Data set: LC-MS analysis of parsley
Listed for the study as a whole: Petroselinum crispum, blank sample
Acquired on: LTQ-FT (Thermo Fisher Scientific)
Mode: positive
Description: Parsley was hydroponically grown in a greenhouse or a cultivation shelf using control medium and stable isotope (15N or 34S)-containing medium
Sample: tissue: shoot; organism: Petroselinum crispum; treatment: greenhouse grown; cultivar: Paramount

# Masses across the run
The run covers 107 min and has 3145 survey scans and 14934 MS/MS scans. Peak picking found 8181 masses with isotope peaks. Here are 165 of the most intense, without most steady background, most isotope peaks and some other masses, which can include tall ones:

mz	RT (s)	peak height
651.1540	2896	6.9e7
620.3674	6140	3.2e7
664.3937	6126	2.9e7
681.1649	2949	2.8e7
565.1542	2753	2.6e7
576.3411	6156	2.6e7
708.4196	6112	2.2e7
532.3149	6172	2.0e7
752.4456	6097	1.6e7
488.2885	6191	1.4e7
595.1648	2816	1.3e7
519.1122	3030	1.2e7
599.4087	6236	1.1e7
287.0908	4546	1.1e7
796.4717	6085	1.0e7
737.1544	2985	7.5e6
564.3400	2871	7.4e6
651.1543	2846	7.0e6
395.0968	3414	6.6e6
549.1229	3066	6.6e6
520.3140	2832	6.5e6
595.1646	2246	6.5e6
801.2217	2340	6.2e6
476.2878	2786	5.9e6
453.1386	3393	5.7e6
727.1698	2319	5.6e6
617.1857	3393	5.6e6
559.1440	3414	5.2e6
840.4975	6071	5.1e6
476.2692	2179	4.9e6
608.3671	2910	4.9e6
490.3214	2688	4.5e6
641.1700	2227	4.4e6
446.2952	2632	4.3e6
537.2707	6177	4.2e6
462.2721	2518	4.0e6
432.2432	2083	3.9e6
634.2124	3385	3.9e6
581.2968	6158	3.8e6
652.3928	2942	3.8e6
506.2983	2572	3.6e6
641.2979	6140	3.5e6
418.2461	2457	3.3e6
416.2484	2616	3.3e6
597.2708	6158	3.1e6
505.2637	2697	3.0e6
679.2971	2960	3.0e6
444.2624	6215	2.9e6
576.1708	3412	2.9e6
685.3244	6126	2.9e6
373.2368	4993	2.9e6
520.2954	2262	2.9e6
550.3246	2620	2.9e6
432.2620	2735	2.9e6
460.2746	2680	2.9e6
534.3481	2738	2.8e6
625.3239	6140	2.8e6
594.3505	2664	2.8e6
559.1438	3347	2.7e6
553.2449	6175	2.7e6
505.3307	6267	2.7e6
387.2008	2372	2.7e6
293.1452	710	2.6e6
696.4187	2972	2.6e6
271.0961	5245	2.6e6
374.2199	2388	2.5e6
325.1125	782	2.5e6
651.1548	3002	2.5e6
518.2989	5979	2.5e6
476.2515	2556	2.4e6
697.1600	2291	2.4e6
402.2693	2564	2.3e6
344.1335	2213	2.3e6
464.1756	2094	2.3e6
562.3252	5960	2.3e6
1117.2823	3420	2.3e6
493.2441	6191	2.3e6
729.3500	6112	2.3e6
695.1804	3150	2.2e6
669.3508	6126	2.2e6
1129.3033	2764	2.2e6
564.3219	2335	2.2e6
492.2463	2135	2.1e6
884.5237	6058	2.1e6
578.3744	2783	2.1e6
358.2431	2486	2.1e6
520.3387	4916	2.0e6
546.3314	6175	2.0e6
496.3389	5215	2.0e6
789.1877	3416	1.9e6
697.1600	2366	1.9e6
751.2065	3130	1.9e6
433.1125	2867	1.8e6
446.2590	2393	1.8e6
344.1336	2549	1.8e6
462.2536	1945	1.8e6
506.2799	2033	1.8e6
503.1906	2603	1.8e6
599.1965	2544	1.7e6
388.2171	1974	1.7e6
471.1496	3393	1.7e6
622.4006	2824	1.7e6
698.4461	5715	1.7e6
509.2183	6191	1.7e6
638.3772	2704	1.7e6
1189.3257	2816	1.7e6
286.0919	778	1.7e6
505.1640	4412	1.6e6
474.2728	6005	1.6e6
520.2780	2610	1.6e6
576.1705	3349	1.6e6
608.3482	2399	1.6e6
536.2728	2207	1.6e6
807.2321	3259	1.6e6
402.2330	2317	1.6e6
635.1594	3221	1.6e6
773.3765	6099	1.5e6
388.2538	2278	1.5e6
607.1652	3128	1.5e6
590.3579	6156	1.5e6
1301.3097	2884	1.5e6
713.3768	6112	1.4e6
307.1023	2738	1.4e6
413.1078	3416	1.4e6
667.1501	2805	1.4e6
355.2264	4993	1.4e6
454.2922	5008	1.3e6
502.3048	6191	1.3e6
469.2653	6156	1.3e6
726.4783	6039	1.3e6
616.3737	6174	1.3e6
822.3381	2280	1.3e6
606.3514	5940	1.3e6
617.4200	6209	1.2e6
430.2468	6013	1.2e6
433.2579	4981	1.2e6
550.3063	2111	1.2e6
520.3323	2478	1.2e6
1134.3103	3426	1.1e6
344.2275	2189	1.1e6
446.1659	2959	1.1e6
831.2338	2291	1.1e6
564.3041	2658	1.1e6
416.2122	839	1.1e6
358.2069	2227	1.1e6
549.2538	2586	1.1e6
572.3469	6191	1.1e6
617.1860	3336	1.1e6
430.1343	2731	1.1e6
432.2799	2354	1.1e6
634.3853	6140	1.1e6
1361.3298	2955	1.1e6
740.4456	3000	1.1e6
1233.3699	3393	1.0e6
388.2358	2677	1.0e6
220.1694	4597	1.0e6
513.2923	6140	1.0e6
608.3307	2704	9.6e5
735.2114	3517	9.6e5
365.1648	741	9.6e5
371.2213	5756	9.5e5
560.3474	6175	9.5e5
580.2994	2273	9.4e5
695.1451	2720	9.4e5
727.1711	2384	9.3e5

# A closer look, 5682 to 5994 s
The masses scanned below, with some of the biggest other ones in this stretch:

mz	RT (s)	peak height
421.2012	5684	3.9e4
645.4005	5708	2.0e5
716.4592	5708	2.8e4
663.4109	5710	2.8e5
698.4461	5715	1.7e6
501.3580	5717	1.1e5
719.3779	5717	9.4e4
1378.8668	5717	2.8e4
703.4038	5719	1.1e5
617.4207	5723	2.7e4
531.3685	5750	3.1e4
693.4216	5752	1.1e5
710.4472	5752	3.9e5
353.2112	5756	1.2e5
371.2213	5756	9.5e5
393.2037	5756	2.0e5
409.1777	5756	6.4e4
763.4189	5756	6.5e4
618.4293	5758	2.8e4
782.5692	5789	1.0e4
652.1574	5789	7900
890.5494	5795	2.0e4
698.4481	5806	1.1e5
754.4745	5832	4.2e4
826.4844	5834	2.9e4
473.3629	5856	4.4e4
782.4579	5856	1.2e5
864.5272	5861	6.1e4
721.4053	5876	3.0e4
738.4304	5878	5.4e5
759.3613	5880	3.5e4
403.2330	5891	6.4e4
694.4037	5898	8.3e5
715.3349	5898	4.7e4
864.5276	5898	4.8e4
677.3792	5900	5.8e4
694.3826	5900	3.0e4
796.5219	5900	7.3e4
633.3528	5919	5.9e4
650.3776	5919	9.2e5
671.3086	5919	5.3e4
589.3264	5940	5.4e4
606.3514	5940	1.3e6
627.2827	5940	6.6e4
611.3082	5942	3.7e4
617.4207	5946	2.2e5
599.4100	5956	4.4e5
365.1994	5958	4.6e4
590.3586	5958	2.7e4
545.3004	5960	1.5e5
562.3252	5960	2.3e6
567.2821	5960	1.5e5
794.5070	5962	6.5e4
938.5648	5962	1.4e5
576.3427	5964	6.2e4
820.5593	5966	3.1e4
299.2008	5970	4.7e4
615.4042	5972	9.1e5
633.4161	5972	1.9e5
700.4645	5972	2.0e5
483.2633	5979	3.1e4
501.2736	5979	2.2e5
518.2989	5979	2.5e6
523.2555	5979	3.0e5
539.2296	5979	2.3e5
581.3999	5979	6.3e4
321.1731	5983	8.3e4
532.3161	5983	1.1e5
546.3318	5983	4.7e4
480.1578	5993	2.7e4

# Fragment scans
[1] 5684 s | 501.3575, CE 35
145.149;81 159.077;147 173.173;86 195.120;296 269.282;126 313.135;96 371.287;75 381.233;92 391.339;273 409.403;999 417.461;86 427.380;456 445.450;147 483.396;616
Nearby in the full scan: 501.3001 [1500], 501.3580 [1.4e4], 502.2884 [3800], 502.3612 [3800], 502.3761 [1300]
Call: Composition C31H49O5+; not identified further. This scan alone may not settle the call. Much of the strong signal is not assigned to this ion.

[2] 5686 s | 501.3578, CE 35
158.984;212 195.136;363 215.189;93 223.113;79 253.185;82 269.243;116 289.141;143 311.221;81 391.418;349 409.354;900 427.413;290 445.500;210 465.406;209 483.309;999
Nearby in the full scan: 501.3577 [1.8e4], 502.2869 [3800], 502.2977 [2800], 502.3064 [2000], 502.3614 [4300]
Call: Composition C31H49O5+; not identified further. This scan alone may not settle the call. Much of the strong signal is not assigned to this ion.

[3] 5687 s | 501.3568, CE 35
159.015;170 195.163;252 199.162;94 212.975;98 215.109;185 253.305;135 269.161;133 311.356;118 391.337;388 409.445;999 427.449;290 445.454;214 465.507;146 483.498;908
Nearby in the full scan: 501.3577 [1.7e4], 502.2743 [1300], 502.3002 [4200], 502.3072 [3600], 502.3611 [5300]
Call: Ion formula probably C31H49O5+. Much of the strong signal is not assigned to this ion.

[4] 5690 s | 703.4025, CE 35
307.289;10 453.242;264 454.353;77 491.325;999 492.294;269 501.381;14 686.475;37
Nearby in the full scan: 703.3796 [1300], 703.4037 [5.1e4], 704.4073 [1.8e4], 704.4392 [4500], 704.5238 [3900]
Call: Candidate ion formulas, none certain: C34H59N2O13+ 0.08.

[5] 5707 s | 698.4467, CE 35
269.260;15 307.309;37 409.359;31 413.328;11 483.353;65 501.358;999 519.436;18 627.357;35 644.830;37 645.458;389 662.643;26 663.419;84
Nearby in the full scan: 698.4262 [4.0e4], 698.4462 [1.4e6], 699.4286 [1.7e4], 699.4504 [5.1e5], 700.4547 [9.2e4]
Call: Unknown.

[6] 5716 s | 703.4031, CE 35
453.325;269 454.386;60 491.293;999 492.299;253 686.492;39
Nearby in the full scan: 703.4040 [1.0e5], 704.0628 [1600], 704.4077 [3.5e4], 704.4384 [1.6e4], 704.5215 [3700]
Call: Candidate ion formulas, none certain: C38H56N4NaO7+ 0.11.

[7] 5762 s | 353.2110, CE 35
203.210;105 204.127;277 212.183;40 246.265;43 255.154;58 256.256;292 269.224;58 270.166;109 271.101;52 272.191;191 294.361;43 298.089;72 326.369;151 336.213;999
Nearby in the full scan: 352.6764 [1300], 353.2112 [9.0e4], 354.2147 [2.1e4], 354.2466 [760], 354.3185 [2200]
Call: Composition C23H29O3+; not identified further. This scan alone may not settle the call. Much of the strong signal is not assigned to this ion.

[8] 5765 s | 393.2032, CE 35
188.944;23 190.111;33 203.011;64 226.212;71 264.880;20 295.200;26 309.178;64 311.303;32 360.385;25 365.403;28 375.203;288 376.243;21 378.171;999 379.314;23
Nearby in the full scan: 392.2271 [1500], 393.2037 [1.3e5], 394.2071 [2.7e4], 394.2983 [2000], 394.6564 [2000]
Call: Composition C23H30NaO4+; not identified further. Another ion of the same compound would help confirm this. Much of the strong signal is not assigned to this ion.

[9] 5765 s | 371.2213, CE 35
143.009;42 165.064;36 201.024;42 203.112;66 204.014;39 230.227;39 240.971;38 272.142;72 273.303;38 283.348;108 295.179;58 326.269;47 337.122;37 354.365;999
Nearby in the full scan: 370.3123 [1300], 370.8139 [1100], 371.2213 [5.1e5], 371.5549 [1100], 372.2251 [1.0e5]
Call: Appears at about the same time as scan 8, and together they fit one molecule, C23H30O4, as [M+Na]+ there and [M+H]+ here. That would make the ion C23H31O4+.

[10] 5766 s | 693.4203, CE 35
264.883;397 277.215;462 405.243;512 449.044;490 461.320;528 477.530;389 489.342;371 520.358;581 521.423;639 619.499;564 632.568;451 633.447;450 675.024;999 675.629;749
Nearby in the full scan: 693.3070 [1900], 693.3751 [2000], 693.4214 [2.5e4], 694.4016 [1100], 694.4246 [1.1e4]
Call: Ion formula probably C38H61O11+. Much of the strong signal is not assigned to this ion.

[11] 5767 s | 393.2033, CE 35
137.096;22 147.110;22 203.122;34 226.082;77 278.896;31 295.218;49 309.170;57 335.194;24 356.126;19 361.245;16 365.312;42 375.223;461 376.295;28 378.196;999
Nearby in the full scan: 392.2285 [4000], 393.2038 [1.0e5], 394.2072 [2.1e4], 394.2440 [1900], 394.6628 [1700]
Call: Composition C23H30NaO4+; not identified further. Another ion of the same compound would help confirm this. Much of the strong signal is not assigned to this ion.

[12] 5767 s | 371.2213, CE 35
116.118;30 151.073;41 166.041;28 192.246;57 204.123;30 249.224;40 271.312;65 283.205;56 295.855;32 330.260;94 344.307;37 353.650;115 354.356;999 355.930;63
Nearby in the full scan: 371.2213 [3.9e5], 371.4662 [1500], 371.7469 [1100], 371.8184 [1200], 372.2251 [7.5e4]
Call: Elutes with scan 8, and together they fit one molecule, C23H30O4, as [M+Na]+ there and [M+H]+ here. So this ion is probably C23H31O4+.

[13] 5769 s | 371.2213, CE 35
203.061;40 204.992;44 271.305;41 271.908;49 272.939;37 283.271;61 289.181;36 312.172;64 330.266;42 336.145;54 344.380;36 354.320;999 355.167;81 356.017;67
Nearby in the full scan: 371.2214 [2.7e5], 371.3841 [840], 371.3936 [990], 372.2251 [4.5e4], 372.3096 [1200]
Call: Comes out with scan 8, and together they fit one molecule, C23H30O4, as [M+Na]+ there and [M+H]+ here. So this ion is probably C23H31O4+.

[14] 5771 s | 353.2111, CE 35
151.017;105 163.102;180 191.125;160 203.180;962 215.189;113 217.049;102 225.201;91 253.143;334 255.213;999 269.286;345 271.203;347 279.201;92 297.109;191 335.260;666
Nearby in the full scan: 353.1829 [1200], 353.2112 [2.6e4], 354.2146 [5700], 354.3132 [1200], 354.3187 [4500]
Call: Composition C23H29O3+; not identified further. This scan alone may not settle the call. Much of the strong signal is not assigned to this ion.

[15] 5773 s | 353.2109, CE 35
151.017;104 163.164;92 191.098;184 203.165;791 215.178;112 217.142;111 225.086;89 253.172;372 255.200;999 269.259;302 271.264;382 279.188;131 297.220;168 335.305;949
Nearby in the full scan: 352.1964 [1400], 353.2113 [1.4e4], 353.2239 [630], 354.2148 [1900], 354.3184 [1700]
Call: Composition C23H29O3+; not identified further. This scan alone may not settle the call. Much of the strong signal is not assigned to this ion.

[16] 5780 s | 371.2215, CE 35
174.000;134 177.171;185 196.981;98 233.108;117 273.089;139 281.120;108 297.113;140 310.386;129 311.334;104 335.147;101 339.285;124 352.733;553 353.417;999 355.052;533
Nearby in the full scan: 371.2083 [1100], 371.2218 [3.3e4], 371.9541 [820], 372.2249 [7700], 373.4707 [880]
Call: This mass peaks at the same time as that of scan 8, and together they fit one molecule, C23H30O4, as [M+Na]+ there and [M+H]+ here. That would make the ion C23H31O4+.

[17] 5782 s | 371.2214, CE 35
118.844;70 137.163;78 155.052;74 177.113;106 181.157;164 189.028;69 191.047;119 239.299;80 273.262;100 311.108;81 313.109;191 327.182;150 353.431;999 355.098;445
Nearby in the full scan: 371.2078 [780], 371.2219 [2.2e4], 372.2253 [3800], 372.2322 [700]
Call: This mass peaks at the same time as that of scan 8, and together they fit one molecule, C23H30O4, as [M+Na]+ there and [M+H]+ here. The ion is then C23H31O4+.

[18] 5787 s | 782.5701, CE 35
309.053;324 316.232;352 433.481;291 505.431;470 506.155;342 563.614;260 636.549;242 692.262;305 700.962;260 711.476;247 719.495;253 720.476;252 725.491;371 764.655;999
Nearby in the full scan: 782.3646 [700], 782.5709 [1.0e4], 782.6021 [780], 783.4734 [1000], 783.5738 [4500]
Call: Ion formula probably C44H81NO8P+.

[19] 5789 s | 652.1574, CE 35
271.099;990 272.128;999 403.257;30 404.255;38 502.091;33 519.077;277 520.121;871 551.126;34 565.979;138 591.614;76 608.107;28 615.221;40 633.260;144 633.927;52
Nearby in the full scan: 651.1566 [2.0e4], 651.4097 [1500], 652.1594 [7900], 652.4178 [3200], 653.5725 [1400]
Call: Ion formula probably C29H31O17+. The selected precursor is its M+1 isotope peak.

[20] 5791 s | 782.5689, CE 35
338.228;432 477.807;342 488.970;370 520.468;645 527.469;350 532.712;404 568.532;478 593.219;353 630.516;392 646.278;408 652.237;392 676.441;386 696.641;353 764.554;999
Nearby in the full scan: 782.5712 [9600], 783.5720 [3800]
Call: Ion formula probably C44H81NO8P+. Much of the strong signal is not assigned to this ion.

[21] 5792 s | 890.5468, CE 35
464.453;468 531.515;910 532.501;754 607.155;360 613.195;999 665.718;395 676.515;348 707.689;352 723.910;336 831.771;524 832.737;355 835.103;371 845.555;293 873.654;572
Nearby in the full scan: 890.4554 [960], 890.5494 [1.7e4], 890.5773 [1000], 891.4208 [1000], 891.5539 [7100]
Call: Ion formula probably C45H80NO16+. Much of the strong signal is not assigned to this ion.

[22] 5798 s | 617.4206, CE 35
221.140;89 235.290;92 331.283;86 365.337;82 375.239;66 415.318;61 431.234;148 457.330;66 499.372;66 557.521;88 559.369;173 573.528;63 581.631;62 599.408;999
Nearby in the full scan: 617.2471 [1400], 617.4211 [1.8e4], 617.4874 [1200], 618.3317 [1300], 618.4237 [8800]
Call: Ion formula probably C40H57O5+.
Assigned peaks: 457.330 C29H45O4+ | 599.408 C40H55O4+ (loss of H2O)

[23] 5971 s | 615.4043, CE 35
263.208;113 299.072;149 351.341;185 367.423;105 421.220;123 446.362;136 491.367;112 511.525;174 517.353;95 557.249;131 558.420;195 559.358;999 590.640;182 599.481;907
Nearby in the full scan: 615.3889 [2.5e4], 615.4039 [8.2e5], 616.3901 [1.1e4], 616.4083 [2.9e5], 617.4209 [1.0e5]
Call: Ion formula probably C40H55O5+. Another ion of the same compound would help confirm this. Much of the strong signal is not assigned to this ion.

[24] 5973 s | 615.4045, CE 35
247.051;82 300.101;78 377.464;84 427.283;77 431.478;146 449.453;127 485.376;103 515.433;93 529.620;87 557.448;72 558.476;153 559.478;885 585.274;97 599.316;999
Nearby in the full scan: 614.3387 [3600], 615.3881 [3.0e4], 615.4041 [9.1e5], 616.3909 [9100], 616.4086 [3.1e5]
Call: Ion formula probably C40H55O5+. Another ion of the same compound would help confirm this. Much of the strong signal is not assigned to this ion.

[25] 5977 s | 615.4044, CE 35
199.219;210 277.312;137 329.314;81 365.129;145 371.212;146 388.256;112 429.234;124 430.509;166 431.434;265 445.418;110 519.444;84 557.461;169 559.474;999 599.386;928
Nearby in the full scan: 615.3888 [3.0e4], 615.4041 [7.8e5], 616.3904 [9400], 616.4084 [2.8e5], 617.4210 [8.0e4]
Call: Ion formula probably C40H55O5+. Another ion of the same compound would help confirm this. Much of the strong signal is not assigned to this ion.

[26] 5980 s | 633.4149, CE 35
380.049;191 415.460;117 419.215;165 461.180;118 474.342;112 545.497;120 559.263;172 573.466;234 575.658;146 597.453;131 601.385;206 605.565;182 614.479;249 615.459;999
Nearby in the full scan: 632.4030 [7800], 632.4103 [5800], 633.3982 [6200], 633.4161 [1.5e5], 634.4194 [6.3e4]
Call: Ion formula probably C40H57O6+. This scan alone may not settle the call. Much of the strong signal is not assigned to this ion.

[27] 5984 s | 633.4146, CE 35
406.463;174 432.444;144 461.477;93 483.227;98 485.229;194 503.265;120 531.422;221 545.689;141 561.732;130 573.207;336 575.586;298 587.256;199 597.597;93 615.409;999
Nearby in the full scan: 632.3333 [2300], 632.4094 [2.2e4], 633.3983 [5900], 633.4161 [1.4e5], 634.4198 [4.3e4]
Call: Ion formula probably C40H57O6+. This scan alone may not settle the call. Much of the strong signal is not assigned to this ion.

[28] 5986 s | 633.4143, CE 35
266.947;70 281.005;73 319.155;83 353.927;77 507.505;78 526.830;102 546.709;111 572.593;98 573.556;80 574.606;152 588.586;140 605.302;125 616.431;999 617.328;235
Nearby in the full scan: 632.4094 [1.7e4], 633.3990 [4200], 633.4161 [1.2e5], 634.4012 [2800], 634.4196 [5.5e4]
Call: Ion formula probably C40H57O6+. This scan alone may not settle the call. Much of the strong signal is not assigned to this ion.

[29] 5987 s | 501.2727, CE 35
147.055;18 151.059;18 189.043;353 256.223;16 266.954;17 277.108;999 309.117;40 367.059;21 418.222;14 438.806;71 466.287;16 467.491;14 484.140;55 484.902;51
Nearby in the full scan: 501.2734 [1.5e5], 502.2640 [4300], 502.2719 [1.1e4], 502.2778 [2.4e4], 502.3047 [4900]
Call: Candidate ion formulas, none certain: C23H41N4O6S+ 0.26.

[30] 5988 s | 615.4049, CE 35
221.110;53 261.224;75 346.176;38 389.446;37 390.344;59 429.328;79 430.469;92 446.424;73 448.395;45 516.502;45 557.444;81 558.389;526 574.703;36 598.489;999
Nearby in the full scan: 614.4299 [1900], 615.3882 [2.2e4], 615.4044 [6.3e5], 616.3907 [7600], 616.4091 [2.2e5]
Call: Ion formula probably C40H55O5+. Another ion of the same compound would help confirm this. Much of the strong signal is not assigned to this ion.

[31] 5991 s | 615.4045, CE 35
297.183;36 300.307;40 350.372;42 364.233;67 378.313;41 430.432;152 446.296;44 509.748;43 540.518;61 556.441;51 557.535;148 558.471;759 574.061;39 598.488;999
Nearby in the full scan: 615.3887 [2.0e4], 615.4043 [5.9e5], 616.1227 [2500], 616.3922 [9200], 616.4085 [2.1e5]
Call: Ion formula probably C40H55O5+. Another ion of the same compound would help confirm this. Much of the strong signal is not assigned to this ion.

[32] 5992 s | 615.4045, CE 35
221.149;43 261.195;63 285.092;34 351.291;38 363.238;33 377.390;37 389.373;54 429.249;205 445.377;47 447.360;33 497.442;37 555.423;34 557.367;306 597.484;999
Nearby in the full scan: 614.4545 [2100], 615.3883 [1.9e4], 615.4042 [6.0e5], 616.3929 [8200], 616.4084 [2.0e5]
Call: Ion formula probably C40H55O5+. Another ion of the same compound would help confirm this. Much of the strong signal is not assigned to this ion.

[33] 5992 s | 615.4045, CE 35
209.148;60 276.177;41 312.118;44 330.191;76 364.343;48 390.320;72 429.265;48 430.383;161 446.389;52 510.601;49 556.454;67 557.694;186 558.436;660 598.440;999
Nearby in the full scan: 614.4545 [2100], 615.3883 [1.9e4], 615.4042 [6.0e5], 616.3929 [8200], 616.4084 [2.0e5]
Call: Ion formula probably C40H55O5+. Another ion of the same compound would help confirm this. Much of the strong signal is not assigned to this ion.

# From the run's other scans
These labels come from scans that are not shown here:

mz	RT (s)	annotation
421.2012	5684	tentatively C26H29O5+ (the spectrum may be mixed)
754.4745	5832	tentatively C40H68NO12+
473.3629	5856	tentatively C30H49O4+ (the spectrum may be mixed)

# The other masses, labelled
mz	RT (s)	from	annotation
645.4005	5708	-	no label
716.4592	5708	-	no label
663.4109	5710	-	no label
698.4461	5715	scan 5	no label
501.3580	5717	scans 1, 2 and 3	probably C31H49O5+ (the spectrum may be mixed)
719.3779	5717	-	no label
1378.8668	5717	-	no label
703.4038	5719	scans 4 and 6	no label
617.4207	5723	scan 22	tentatively C40H57O5+
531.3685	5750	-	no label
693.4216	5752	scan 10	tentatively C38H61O11+ (the spectrum may be mixed)
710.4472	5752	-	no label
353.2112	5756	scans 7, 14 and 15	probably C23H29O3+ (the spectrum may be mixed)
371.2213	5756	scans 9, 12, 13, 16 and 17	probably C23H31O4+ (the spectrum may be mixed), which with 393.2037, 409.1777 and 763.4189 fits [M+H]+ of C23H30O4
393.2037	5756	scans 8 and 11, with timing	probably [M+Na]+ of the molecule that gives 371.2213 (C23H30O4)
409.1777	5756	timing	probably [M+K]+ of the molecule that gives 371.2213 (C23H30O4)
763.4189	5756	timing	probably [2M+Na]+ of the molecule that gives 371.2213 (C23H30O4)
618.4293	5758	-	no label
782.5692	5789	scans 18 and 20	tentatively C44H81NO8P+
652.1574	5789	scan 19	perhaps an isotope peak of C29H31O17+
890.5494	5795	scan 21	tentatively C45H80NO16+ (the spectrum may be mixed)
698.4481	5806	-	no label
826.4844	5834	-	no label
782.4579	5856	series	likely a PEG-type polymer or detergent, one of a series 44.026 Da apart in neutral mass
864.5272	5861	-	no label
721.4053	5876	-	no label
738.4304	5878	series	likely a PEG-type polymer or detergent, one of a series 44.026 Da apart in neutral mass
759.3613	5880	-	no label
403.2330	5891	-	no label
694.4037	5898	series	likely a PEG-type polymer or detergent, one of a series 44.026 Da apart in neutral mass
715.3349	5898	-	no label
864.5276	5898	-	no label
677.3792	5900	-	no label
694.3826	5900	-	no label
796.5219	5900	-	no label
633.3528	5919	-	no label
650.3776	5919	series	likely a PEG-type polymer or detergent, one of a series 44.026 Da apart in neutral mass
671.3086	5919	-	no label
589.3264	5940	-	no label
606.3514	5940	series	likely a PEG-type polymer or detergent, one of a series 44.026 Da apart in neutral mass
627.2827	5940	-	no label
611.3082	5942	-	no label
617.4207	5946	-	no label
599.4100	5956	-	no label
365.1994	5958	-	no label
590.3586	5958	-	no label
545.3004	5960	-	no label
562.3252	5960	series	likely a PEG-type polymer or detergent, one of a series 44.026 Da apart in neutral mass
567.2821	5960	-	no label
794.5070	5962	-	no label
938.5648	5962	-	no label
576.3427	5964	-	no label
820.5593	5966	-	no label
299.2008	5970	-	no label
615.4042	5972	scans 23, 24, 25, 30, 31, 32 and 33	tentatively C40H55O5+ (the spectrum may be mixed)
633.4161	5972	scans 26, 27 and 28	tentatively C40H57O6+ (the spectrum may be mixed)
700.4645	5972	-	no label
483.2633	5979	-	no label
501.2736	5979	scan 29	no label
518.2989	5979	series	likely a PEG-type polymer or detergent, one of a series 44.026 Da apart in neutral mass
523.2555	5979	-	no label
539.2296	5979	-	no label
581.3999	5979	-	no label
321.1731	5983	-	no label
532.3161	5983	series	likely a PEG-type polymer or detergent, one of a series 44.026 Da apart in neutral mass
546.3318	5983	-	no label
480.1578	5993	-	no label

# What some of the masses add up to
- At 5756 s, 4 masses probably come from one molecule, C23H30O4: 371.2213 [M+H]+, 393.2037 [M+Na]+, 409.1777 [M+K]+ and 763.4189 [2M+Na]+.